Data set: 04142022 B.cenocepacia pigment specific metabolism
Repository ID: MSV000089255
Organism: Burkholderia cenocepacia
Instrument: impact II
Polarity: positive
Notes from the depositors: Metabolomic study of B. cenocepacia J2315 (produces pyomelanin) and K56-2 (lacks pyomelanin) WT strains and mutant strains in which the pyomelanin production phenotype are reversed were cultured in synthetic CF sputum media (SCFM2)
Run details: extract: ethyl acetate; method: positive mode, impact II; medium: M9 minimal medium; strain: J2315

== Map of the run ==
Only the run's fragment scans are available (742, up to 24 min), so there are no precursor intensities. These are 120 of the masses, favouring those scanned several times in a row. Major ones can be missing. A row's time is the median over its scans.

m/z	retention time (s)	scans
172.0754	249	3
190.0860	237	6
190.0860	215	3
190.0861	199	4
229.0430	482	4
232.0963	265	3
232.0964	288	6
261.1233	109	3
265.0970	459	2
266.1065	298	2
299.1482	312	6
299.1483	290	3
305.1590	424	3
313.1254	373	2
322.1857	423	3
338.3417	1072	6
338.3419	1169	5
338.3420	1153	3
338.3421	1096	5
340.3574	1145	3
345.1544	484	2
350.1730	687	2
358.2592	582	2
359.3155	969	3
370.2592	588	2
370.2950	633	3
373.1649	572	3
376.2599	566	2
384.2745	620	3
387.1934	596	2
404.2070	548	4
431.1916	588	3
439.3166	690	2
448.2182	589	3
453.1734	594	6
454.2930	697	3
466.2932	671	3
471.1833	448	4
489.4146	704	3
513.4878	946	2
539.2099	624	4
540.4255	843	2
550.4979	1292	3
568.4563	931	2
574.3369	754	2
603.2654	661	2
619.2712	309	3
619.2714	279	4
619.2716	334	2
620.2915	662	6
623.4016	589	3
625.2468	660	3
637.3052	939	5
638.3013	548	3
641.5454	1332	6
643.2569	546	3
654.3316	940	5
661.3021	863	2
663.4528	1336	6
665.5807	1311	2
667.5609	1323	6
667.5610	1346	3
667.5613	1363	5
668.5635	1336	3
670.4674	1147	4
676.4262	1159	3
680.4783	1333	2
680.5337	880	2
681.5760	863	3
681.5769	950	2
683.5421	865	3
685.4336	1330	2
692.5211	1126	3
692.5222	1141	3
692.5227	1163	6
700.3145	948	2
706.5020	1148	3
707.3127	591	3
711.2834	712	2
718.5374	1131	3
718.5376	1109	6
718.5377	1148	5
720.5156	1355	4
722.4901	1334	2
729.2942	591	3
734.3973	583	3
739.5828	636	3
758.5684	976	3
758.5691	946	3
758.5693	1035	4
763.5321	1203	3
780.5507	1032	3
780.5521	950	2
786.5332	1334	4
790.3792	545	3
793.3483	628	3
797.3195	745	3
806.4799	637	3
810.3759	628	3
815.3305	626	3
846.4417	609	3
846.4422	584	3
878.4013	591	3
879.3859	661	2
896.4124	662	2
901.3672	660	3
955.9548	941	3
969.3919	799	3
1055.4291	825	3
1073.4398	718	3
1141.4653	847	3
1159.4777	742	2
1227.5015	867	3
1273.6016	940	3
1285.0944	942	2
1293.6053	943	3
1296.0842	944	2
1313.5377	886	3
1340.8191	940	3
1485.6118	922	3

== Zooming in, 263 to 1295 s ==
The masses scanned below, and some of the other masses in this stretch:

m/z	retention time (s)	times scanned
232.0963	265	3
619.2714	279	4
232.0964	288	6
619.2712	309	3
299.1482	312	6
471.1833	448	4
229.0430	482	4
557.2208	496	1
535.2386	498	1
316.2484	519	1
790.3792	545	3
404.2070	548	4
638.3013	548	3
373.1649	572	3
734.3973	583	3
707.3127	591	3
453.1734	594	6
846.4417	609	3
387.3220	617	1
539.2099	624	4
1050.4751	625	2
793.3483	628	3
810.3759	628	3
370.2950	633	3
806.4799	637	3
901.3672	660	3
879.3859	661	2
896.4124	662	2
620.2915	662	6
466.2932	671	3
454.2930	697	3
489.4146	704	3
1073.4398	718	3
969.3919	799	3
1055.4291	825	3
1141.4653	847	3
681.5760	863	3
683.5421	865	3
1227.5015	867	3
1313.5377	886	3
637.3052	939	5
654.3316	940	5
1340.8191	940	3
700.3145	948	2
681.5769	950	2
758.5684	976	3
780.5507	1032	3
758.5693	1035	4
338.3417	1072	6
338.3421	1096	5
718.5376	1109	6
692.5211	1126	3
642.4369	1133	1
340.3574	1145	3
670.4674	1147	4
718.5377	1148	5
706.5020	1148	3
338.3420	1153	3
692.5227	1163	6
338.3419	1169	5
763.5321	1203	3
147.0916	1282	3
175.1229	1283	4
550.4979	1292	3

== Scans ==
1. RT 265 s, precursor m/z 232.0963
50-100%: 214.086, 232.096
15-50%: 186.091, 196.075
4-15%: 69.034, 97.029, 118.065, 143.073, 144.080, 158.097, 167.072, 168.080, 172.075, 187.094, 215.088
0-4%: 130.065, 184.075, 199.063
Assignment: Ion C13H14NO3+, likely [M+H]+ of C13H13NO3; structure open. (p = 0.86).
Peaks: m/z 69.034 C4H5O+ loss of C9H9NO2; m/z 97.029 C5H5O2+ loss of C8H9NO; m/z 118.065 C8H8N+ loss of C5H6O3; m/z 130.065 C9H8N+ loss of C4H6O3; m/z 143.073 C10H9N+•; m/z 158.097 C11H12N+ loss of C2H2O3; m/z 168.080 C12H10N+ loss of CH2O2 + H2O; m/z 172.075 C11H10NO+ loss of C2H4O2; m/z 184.075 C12H10NO+ loss of CH4O2; m/z 186.091 C12H12NO+ loss of CH2O2; m/z 196.075 C13H10NO+ loss of 2 H2O; m/z 214.086 C13H12NO2+ loss of H2O; m/z 232.096 precursor

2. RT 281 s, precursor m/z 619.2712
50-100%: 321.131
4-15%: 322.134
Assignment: The ion is C30H44NaO12+. (p = 0.91).
Peaks: m/z 321.131 C15H22NaO6+

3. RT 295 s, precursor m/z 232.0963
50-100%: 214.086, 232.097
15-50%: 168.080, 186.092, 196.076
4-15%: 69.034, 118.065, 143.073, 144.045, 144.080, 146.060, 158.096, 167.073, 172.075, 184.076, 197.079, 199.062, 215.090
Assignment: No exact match. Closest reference: 2-hydroxy-1-phenyl-5,6,7,8-tetrahydropyrrolizin-3-one, O=C1C(=O)N2CCCC2C1c1ccccc1 ([M+H]+ 216.1019), shifted by +15.9949 (+O). That gives C13H13NO3 ([M+H]+). Treat the relationship as a lead only.
Peaks: m/z 143.073 C10H9N+•; m/z 146.060 C9H8NO+ loss of C4H6O2; m/z 167.073 C12H9N+•; m/z 172.075 C11H10NO+ loss of C2H4O2; m/z 184.076 C12H10NO+ loss of CH4O2; m/z 186.092 C12H12NO+ loss of CH2O2; m/z 196.076 C13H10NO+ loss of 2 H2O; m/z 214.086 C13H12NO2+ loss of H2O; m/z 232.097 precursor

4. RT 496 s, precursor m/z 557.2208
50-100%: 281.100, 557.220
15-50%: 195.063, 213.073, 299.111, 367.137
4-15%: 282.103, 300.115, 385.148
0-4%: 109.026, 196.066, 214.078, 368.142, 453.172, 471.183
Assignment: [M+Na]+ of C24H38O13, probably CC(O)CC(=O)OC(C)CC(=O)OC(C)CC(=O)OC(C)CC(=O)OC(C)CC(=O)OC(C)CC(=O)O. (p = 0.79). Likely class: Carboxylic acids and derivatives.
Chance of each structure for C24H38O13 [M+Na]+: CC(O)CC(=O)OC(C)CC(=O)OC(C)CC(=O)OC(C)CC(=O)OC(C)CC(=O)OC(C)CC(=O)O, p=79%; none of these, p=21%
Peaks: m/z 195.063 C8H12NaO4+; m/z 213.073 C8H14NaO5+; m/z 281.100 C12H18NaO6+; m/z 299.111 C12H20NaO7+; m/z 367.137 C16H24NaO8+ loss of C8H14O5; m/z 385.148 C16H26NaO9+ loss of C8H12O4; m/z 471.183 C20H32NaO11+ loss of C4H6O2; m/z 557.220 precursor

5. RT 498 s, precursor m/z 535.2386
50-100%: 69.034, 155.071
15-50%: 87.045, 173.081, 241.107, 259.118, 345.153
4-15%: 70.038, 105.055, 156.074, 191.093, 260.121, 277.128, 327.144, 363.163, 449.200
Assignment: Comes out with scan 4, and together they fit one molecule, C24H38O13, as [M+Na]+ there and [M+H]+ here. [M+H]+ of C24H38O13; best candidate, uncertain: CC(O)CC(=O)OC(C)CC(=O)OC(C)CC(=O)OC(C)CC(=O)OC(C)CC(=O)OC(C)CC(=O)O. (p = 0.68).
Chance of each structure for C24H38O13 [M+H]+: CC(O)CC(=O)OC(C)CC(=O)OC(C)CC(=O)OC(C)CC(=O)OC(C)CC(=O)OC(C)CC(=O)O, p=68%; none of these, p=32%
Peaks: m/z 69.034 C4H5O+; m/z 87.045 C4H7O2+; m/z 105.055 C4H9O3+; m/z 155.071 C8H11O3+; m/z 173.081 C8H13O4+; m/z 191.093 C8H15O5+; m/z 241.107 C12H17O5+; m/z 259.118 C12H19O6+; m/z 277.128 C12H21O7+; m/z 327.144 C16H23O7+; m/z 449.200 C20H33O11+ loss of C4H6O2

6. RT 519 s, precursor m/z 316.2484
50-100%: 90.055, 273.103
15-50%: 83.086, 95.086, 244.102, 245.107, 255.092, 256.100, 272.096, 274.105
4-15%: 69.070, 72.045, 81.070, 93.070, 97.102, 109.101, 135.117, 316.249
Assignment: Best ion formula, uncertain: C17H34NO4+. Some main peaks are unassigned, so the spectrum may be mixed.

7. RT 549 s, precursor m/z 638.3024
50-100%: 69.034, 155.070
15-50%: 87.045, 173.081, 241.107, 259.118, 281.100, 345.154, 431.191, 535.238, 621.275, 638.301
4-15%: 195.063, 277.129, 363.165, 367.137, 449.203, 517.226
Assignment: [M+NH4]+ of C28H44O15, probably CC(O)CC(=O)OC(C)CC(=O)OC(C)CC(=O)OC(C)CC(=O)OC(C)CC(=O)OC(C)CC(=O)OC(C)CC(=O)O. (p = 0.72). Likely class: Carboxylic acids and derivatives.
Chance of each structure for C28H44O15 [M+NH4]+: CC(O)CC(=O)OC(C)CC(=O)OC(C)CC(=O)OC(C)CC(=O)OC(C)CC(=O)OC(C)CC(=O)OC(C)CC(=O)O, p=72%; none of these, p=28%
Peaks: m/z 69.034 C4H5O+; m/z 87.045 C4H7O2+; m/z 155.070 C8H11O3+; m/z 173.081 C8H13O4+; m/z 241.107 C12H17O5+; m/z 259.118 C12H19O6+; m/z 277.129 C12H21O7+; m/z 345.154 C16H25O8+; m/z 363.165 C16H27O9+; m/z 431.191 C20H31O10+; m/z 449.203 C20H33O11+ loss of C8H15NO4; m/z 517.226 C24H37O12+ loss of C4H11NO3; m/z 535.238 C24H39O13+ loss of C4H9NO2; m/z 621.275 C28H45O15+ loss of NH3; m/z 638.301 precursor

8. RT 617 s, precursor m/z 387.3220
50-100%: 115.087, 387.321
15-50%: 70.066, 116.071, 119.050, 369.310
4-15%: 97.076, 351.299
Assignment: [M+H]+ of C21H42N2O4; a weak lead is 3-hydroxyhexadecanoyl ornithine, CCCCCCCCCCCCCC(O)CC(=O)NC(CCCN)C(=O)O or something close to it. (p = 0.55). Likely class: Carboxylic acids and derivatives.
Peaks: m/z 70.066 C4H8N+; m/z 97.076 C5H9N2+; m/z 115.087 C5H11N2O+; m/z 116.071 C5H10NO2+; m/z 119.050 C8H7O+; m/z 387.321 precursor

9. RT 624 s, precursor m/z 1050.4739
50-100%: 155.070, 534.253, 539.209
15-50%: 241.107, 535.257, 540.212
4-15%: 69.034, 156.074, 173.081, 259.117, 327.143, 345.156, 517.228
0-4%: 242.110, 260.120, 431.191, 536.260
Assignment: The ion is C48H76NO24+. This ion alone may not settle the call. Some main peaks are unassigned, so the spectrum may be mixed.

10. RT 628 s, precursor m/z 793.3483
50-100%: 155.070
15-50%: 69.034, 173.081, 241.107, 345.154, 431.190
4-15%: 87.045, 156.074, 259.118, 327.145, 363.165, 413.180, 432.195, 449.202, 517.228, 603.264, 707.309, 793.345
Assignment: [M+H]+ of C36H56O19, probably CC(O)CC(=O)OC(C)CC(=O)OC(C)CC(=O)OC(C)CC(=O)OC(C)CC(=O)OC(C)CC(=O)OC(C)CC(=O)OC(C)CC(=O)OC(C)CC(=O)O. (p = 0.70). Likely class: Carboxylic acids and derivatives.
Chance of each structure for C36H56O19 [M+H]+: CC(O)CC(=O)OC(C)CC(=O)OC(C)CC(=O)OC(C)CC(=O)OC(C)CC(=O)OC(C)CC(=O)OC(C)CC(=O)OC(C)CC(=O)OC(C)CC(=O)O, p=70%; none of these, p=30%
Peaks: m/z 69.034 C4H5O+; m/z 87.045 C4H7O2+; m/z 155.070 C8H11O3+; m/z 173.081 C8H13O4+; m/z 241.107 C12H17O5+; m/z 259.118 C12H19O6+; m/z 327.145 C16H23O7+; m/z 345.154 C16H25O8+; m/z 363.165 C16H27O9+; m/z 413.180 C20H29O9+; m/z 431.190 C20H31O10+; m/z 449.202 C20H33O11+; m/z 517.228 C24H37O12+; m/z 603.264 C28H43O14+ loss of C8H14O5; m/z 793.345 precursor

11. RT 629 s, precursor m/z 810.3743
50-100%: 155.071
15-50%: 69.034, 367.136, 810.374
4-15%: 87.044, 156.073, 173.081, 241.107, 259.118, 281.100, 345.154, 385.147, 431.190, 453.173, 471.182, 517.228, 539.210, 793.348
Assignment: Elutes with scan 10, and together they fit one molecule, C36H56O19, as [M+H]+ there and [M+NH4]+ here. [M+NH4]+ of C36H56O19, probably CC(O)CC(=O)OC(C)CC(=O)OC(C)CC(=O)OC(C)CC(=O)OC(C)CC(=O)OC(C)CC(=O)OC(C)CC(=O)OC(C)CC(=O)OC(C)CC(=O)O. (p = 0.75).
Chance of each structure for C36H56O19 [M+NH4]+: CC(O)CC(=O)OC(C)CC(=O)OC(C)CC(=O)OC(C)CC(=O)OC(C)CC(=O)OC(C)CC(=O)OC(C)CC(=O)OC(C)CC(=O)OC(C)CC(=O)O, p=75%; none of these, p=25%
Peaks: m/z 69.034 C4H5O+; m/z 87.044 C4H7O2+; m/z 155.071 C8H11O3+; m/z 173.081 C8H13O4+; m/z 241.107 C12H17O5+; m/z 259.118 C12H19O6+; m/z 345.154 C16H25O8+; m/z 367.136 C28H17N+•; m/z 517.228 C24H37O12+; m/z 793.348 C36H57O19+ loss of NH3; m/z 810.374 precursor

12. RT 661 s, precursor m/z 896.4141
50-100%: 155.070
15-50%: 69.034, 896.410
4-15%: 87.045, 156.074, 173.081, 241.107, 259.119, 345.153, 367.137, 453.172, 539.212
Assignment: [M+NH4]+ of C40H62O21, probably CC(O)CC(=O)OC(C)CC(=O)OC(C)CC(=O)OC(C)CC(=O)OC(C)CC(=O)OC(C)CC(=O)OC(C)CC(=O)OC(C)CC(=O)OC(C)CC(=O)OC(C)CC(=O)O. (p = 0.73). Likely class: Carboxylic acids and derivatives.
Chance of each structure for C40H62O21 [M+NH4]+: CC(O)CC(=O)OC(C)CC(=O)OC(C)CC(=O)OC(C)CC(=O)OC(C)CC(=O)OC(C)CC(=O)OC(C)CC(=O)OC(C)CC(=O)OC(C)CC(=O)OC(C)CC(=O)O, p=73%; none of these, p=27%
Peaks: m/z 69.034 C4H5O+; m/z 155.070 C8H11O3+; m/z 173.081 C8H13O4+; m/z 241.107 C12H17O5+; m/z 259.119 C12H19O6+; m/z 453.172 C29H25O5+; m/z 539.212 C26H35O12+; m/z 896.410 precursor

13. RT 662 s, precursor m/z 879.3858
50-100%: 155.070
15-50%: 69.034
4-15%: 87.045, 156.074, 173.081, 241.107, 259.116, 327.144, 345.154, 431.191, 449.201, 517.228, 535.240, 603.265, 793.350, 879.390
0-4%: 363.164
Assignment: Appears at about the same time as scan 12, and the two masses fit one molecule, C40H62O21, as [M+NH4]+ there and [M+H]+ here. [M+H]+ of C40H62O21, probably CC(O)CC(=O)OC(C)CC(=O)OC(C)CC(=O)OC(C)CC(=O)OC(C)CC(=O)OC(C)CC(=O)OC(C)CC(=O)OC(C)CC(=O)OC(C)CC(=O)OC(C)CC(=O)O. (p = 0.75). Likely class: Carboxylic acids and derivatives.
Chance of each structure for C40H62O21 [M+H]+: CC(O)CC(=O)OC(C)CC(=O)OC(C)CC(=O)OC(C)CC(=O)OC(C)CC(=O)OC(C)CC(=O)OC(C)CC(=O)OC(C)CC(=O)OC(C)CC(=O)OC(C)CC(=O)O, p=75%; none of these, p=25%
Peaks: m/z 69.034 C4H5O+; m/z 87.045 C4H7O2+; m/z 155.070 C8H11O3+; m/z 173.081 C8H13O4+; m/z 241.107 C12H17O5+; m/z 327.144 C16H23O7+; m/z 345.154 C16H25O8+; m/z 431.191 C20H31O10+; m/z 449.201 C20H33O11+; m/z 517.228 C24H37O12+; m/z 535.240 C24H39O13+; m/z 603.265 C28H43O14+; m/z 793.350 C36H57O19+ loss of C4H6O2; m/z 879.390 precursor

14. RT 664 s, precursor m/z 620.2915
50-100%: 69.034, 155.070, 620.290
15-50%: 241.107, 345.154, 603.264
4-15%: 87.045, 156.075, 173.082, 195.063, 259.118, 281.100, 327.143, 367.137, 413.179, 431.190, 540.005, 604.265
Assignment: [M+NH4]+ of C28H42O14; best candidate, uncertain: CC1CC(=O)OC(C)CC(=O)OC(C)CC(=O)OC(C)CC(=O)OC(C)CC(=O)OC(C)CC(=O)OC(C)CC(=O)O1. (p = 0.64).
Chance of each structure for C28H42O14 [M+NH4]+: CC1CC(=O)OC(C)CC(=O)OC(C)CC(=O)OC(C)CC(=O)OC(C)CC(=O)OC(C)CC(=O)OC(C)CC(=O)O1, p=64%; none of these, p=36%
Peaks: m/z 69.034 C4H5O+; m/z 87.045 C4H7O2+; m/z 155.070 C8H11O3+; m/z 173.082 C8H13O4+; m/z 241.107 C12H17O5+; m/z 259.118 C12H19O6+; m/z 327.143 C16H23O7+; m/z 345.154 C16H25O8+; m/z 431.190 C20H31O10+ loss of C8H15NO4; m/z 603.264 C28H43O14+ loss of NH3; m/z 620.290 precursor

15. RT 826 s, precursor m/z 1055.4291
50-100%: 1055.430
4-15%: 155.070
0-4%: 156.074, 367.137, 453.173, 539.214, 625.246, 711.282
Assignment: Best ion formula, uncertain: C48H72NaO24+. (p = 0.64).
Chance of each structure for C48H72O24 [M+Na]+: CC1CC(=O)OC(C)CC(=O)OC(C)CC(=O)OC(C)CC(=O)OC(C)CC(=O)OC(C)CC(=O)OC(C)CC(=O)OC(C)CC(=O)OC(C)CC(=O)OC(C)CC(=O)OC(C)CC(=O)OC(C)CC(=O)O1 (in silico), p=13%; none of these, p=87%
Peaks: m/z 155.070 C8H11O3+; m/z 367.137 C16H24NaO8+; m/z 625.246 C28H42NaO14+; m/z 711.282 C32H48NaO16+; m/z 1055.430 precursor

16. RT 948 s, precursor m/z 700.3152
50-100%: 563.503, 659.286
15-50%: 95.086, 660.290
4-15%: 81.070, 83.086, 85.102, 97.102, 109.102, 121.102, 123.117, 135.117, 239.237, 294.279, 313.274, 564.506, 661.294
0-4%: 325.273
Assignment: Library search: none. No confident formula. By mass alone: 135.117 C10H15+, 121.102 C9H13+, 109.102 C8H13+, 97.102 C7H13+, 95.086 C7H11+, 85.102 C6H13+, 83.086 C6H11+, 81.070 C6H9+.

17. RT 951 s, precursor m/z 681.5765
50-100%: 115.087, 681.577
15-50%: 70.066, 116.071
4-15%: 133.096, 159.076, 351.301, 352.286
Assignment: [M+H]+ of C40H76N2O6; a weak lead is CCCCCCCCCCCCCC(CC(=O)NC(CCCN)C(=O)O)OC(=O)CC(O)CCCCCCCC1CC1CCCCCC or something close to it. (p = 0.53).
Peaks: m/z 70.066 C4H8N+; m/z 115.087 C5H11N2O+; m/z 116.071 C5H10NO2+; m/z 351.301 C21H39N2O2+; m/z 352.286 C21H38NO3+; m/z 681.577 precursor

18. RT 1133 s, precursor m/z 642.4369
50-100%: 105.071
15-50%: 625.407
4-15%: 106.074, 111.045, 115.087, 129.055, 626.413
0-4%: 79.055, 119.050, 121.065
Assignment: Best ion formula, uncertain: C38H60NO7+. (p = 0.63).
Chance of each structure for C38H56O7 [M+NH4]+: CCCCCCCCCCCCCCCC(=O)OCC(O)C1OC(c2ccc(C)cc2)OC2COC(c3ccc(C)cc3)OC21 (in silico), p=16%; none of these, p=84%
Peaks: m/z 105.071 C8H9+; m/z 111.045 C6H7O2+; m/z 129.055 C6H9O3+

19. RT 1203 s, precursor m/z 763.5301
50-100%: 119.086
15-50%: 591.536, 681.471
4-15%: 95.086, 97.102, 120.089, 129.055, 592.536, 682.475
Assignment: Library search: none. No confident formula. By mass alone: 129.055 C6H9O3+, 119.086 C9H11+, 95.086 C7H11+.

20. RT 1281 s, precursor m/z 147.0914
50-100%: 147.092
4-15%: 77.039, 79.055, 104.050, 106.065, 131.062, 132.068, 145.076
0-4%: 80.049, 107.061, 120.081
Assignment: The ion is C9H11N2+. (p = 1.00).
Peaks: m/z 77.039 C6H5+ loss of C3H6N2; m/z 79.055 C6H7+ loss of C3H4N2; m/z 80.049 C5H6N+ loss of C4H5N; m/z 104.050 C7H6N+ loss of C2H5N; m/z 106.065 C7H8N+ loss of C2H3N; m/z 107.061 C6H7N2+ loss of C3H4; m/z 120.081 C8H10N+ loss of HCN; m/z 131.062 C8H7N2+ loss of CH4; m/z 132.068 C8H8N2+•; m/z 147.092 precursor

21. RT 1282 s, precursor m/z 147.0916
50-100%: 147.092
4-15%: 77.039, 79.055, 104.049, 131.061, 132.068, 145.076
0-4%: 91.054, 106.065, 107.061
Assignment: The ion is C9H11N2+. (p = 1.00).
Peaks: m/z 77.039 C6H5+ loss of C3H6N2; m/z 79.055 C6H7+ loss of C3H4N2; m/z 91.054 C7H7+ loss of C2H4N2; m/z 104.049 C7H6N+ loss of C2H5N; m/z 106.065 C7H8N+ loss of C2H3N; m/z 107.061 C6H7N2+ loss of C3H4; m/z 131.061 C8H7N2+ loss of CH4; m/z 132.068 C8H8N2+•; m/z 147.092 precursor

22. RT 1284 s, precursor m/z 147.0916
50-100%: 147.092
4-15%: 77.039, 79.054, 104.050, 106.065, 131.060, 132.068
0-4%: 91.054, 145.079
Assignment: The ion is C9H11N2+. (p = 1.00).
Peaks: m/z 77.039 C6H5+ loss of C3H6N2; m/z 79.054 C6H7+ loss of C3H4N2; m/z 91.054 C7H7+ loss of C2H4N2; m/z 104.050 C7H6N+ loss of C2H5N; m/z 106.065 C7H8N+ loss of C2H3N; m/z 131.060 C8H7N2+ loss of CH4; m/z 132.068 C8H8N2+•; m/z 147.092 precursor

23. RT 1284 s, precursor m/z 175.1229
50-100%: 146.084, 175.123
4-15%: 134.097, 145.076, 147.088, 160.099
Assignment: Ion C11H15N2+, likely [M+H]+ of C11H14N2; structure open. (p = 0.93).
Peaks: m/z 134.097 C9H12N+ loss of C2H3N; m/z 145.076 C9H9N2+ loss of C2H6; m/z 146.084 C9H10N2+•; m/z 175.123 precursor

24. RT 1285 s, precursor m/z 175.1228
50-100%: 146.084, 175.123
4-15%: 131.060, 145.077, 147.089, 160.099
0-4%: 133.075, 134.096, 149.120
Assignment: Ion C11H15N2+, likely [M+H]+ of C11H14N2; structure open. (p = 0.90).
Chance of each structure: 6-methyl-2-propyl-1H-benzimidazole, CCCc1nc2ccc(C)cc2[nH]1 as [M+H]+, p=18%; 1-ethyl-2,3-dimethylbenzimidazol-3-ium, CCn1c(C)[n+](C)c2ccccc21 as [M]+, p=3%; none of these, p=79%
Peaks: m/z 145.077 C9H9N2+ loss of C2H6; m/z 146.084 C9H10N2+•; m/z 175.123 precursor

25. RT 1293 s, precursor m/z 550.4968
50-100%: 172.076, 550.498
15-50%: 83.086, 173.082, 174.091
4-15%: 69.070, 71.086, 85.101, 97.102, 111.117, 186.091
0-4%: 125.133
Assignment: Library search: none. Formula candidates: C31H69NO4P+, score 0.69. If C31H69NO4P+: fragments: 111.117 C8H15+, 97.102 C7H13+, 85.101 C6H13+, 83.086 C6H11+, 71.086 C5H11+, 69.070 C5H9+.

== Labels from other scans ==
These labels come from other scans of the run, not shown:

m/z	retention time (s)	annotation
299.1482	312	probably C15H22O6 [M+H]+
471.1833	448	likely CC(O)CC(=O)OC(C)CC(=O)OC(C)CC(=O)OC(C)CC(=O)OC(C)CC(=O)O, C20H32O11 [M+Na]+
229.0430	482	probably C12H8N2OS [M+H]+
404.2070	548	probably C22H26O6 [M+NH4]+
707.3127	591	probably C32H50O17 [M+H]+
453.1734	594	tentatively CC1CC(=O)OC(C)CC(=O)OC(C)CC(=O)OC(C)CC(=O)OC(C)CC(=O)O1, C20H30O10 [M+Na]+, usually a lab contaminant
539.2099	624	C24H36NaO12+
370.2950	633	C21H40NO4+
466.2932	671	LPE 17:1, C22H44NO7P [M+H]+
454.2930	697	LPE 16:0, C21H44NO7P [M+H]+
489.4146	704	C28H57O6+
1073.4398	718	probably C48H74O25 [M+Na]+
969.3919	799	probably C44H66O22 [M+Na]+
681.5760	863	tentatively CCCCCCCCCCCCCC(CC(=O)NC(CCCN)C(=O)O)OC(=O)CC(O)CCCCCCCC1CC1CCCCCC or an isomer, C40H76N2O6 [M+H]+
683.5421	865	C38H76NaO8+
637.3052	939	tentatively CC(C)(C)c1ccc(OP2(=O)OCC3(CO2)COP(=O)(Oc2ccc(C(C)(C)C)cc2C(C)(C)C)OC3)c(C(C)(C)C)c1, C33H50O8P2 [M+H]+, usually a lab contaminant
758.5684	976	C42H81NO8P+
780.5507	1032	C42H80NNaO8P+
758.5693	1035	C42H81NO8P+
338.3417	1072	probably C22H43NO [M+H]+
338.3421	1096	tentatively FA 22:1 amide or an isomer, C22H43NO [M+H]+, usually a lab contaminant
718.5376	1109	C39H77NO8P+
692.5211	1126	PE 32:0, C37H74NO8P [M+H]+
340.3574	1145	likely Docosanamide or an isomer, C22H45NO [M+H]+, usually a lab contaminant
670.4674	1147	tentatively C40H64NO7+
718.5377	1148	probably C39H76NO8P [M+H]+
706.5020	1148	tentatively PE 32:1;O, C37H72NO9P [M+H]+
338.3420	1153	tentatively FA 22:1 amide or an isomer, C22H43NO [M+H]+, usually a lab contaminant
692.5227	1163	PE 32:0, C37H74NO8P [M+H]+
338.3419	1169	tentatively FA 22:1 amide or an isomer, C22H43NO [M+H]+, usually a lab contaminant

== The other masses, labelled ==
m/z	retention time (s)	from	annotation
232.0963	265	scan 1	probably C13H13NO3 [M+H]+
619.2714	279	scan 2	C30H44NaO12+
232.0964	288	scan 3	probably C13H13NO3 [M+H]+
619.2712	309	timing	probably [2M+Na]+ of the molecule that gives 299.1482 (C15H22O6)
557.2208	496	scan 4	likely CC(O)CC(=O)OC(C)CC(=O)OC(C)CC(=O)OC(C)CC(=O)OC(C)CC(=O)OC(C)CC(=O)O, C24H38O13 [M+Na]+, usually a lab contaminant
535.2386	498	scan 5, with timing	probably [M+H]+ of the molecule that gives 557.2208 (C24H38O13), usually a lab contaminant
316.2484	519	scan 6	tentatively C17H34NO4+ (the spectrum may be mixed)
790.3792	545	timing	probably [2M+NH4]+ of the molecule that gives 404.2070 (C22H26O6)
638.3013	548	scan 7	likely CC(O)CC(=O)OC(C)CC(=O)OC(C)CC(=O)OC(C)CC(=O)OC(C)CC(=O)OC(C)CC(=O)OC(C)CC(=O)O, C28H44O15 [M+NH4]+, usually a lab contaminant
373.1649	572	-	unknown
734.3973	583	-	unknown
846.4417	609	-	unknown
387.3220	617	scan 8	tentatively 3-hydroxyhexadecanoyl ornithine or an isomer, C21H42N2O4 [M+H]+
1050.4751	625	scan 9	probably C48H76NO24+ (the spectrum may be mixed)
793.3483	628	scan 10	likely CC(O)CC(=O)OC(C)CC(=O)OC(C)CC(=O)OC(C)CC(=O)OC(C)CC(=O)OC(C)CC(=O)OC(C)CC(=O)OC(C)CC(=O)OC(C)CC(=O)O, C36H56O19 [M+H]+, usually a lab contaminant
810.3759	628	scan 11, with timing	probably [M+NH4]+ of the molecule that gives 793.3483 (C36H56O19), usually a lab contaminant
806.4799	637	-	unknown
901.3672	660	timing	probably [M+Na]+ of the molecule that gives 879.3859 (C40H62O21)
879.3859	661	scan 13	likely CC(O)CC(=O)OC(C)CC(=O)OC(C)CC(=O)OC(C)CC(=O)OC(C)CC(=O)OC(C)CC(=O)OC(C)CC(=O)OC(C)CC(=O)OC(C)CC(=O)OC(C)CC(=O)O, C40H62O21 [M+H]+
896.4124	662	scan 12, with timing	probably [M+NH4]+ of the molecule that gives 879.3859 (C40H62O21)
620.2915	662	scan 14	tentatively CC1CC(=O)OC(C)CC(=O)OC(C)CC(=O)OC(C)CC(=O)OC(C)CC(=O)OC(C)CC(=O)OC(C)CC(=O)O1, C28H42O14 [M+NH4]+, usually a lab contaminant
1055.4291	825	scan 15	tentatively C48H72NaO24+
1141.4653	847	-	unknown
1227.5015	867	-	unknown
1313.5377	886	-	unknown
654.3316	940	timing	probably [M+NH4]+ of the molecule that gives 637.3052 (C33H50O8P2), usually a lab contaminant
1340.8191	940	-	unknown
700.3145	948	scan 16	unknown
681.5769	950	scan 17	tentatively CCCCCCCCCCCCCC(CC(=O)NC(CCCN)C(=O)O)OC(=O)CC(O)CCCCCCCC1CC1CCCCCC or an isomer, C40H76N2O6 [M+H]+
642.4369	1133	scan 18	tentatively C38H60NO7+
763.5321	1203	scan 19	unknown
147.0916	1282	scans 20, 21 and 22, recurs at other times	C9H11N2+ (perhaps background, or a peak's tail)
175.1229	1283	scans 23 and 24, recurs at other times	probably C11H14N2 [M+H]+ (perhaps background, or a peak's tail)
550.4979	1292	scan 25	unknown

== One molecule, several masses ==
- At 312 s, 2 masses probably come from one molecule, C15H22O6: 299.1482 [M+H]+ and 619.2712 [2M+Na]+.
- At 496 s, 2 masses probably come from one molecule, likely CC(O)CC(=O)OC(C)CC(=O)OC(C)CC(=O)OC(C)CC(=O)OC(C)CC(=O)OC(C)CC(=O)O (C24H38O13), usually a lab contaminant: 557.2208 [M+Na]+ and 535.2386 [M+H]+.
- At 548 s, 2 masses probably come from one molecule, C22H26O6: 404.2070 [M+NH4]+ and 790.3792 [2M+NH4]+.
- At 628 s, 2 masses probably come from one molecule, likely CC(O)CC(=O)OC(C)CC(=O)OC(C)CC(=O)OC(C)CC(=O)OC(C)CC(=O)OC(C)CC(=O)OC(C)CC(=O)OC(C)CC(=O)OC(C)CC(=O)O (C36H56O19), usually a lab contaminant: 793.3483 [M+H]+ and 810.3759 [M+NH4]+.
- At 661 s, 3 masses probably come from one molecule, likely CC(O)CC(=O)OC(C)CC(=O)OC(C)CC(=O)OC(C)CC(=O)OC(C)CC(=O)OC(C)CC(=O)OC(C)CC(=O)OC(C)CC(=O)OC(C)CC(=O)OC(C)CC(=O)O (C40H62O21): 879.3859 [M+H]+, 901.3672 [M+Na]+ and 896.4124 [M+NH4]+.
- At 939 s, 2 masses probably come from one molecule, tentatively CC(C)(C)c1ccc(OP2(=O)OCC3(CO2)COP(=O)(Oc2ccc(C(C)(C)C)cc2C(C)(C)C)OC3)c(C(C)(C)C)c1 (C33H50O8P2), usually a lab contaminant: 637.3052 [M+H]+ and 654.3316 [M+NH4]+.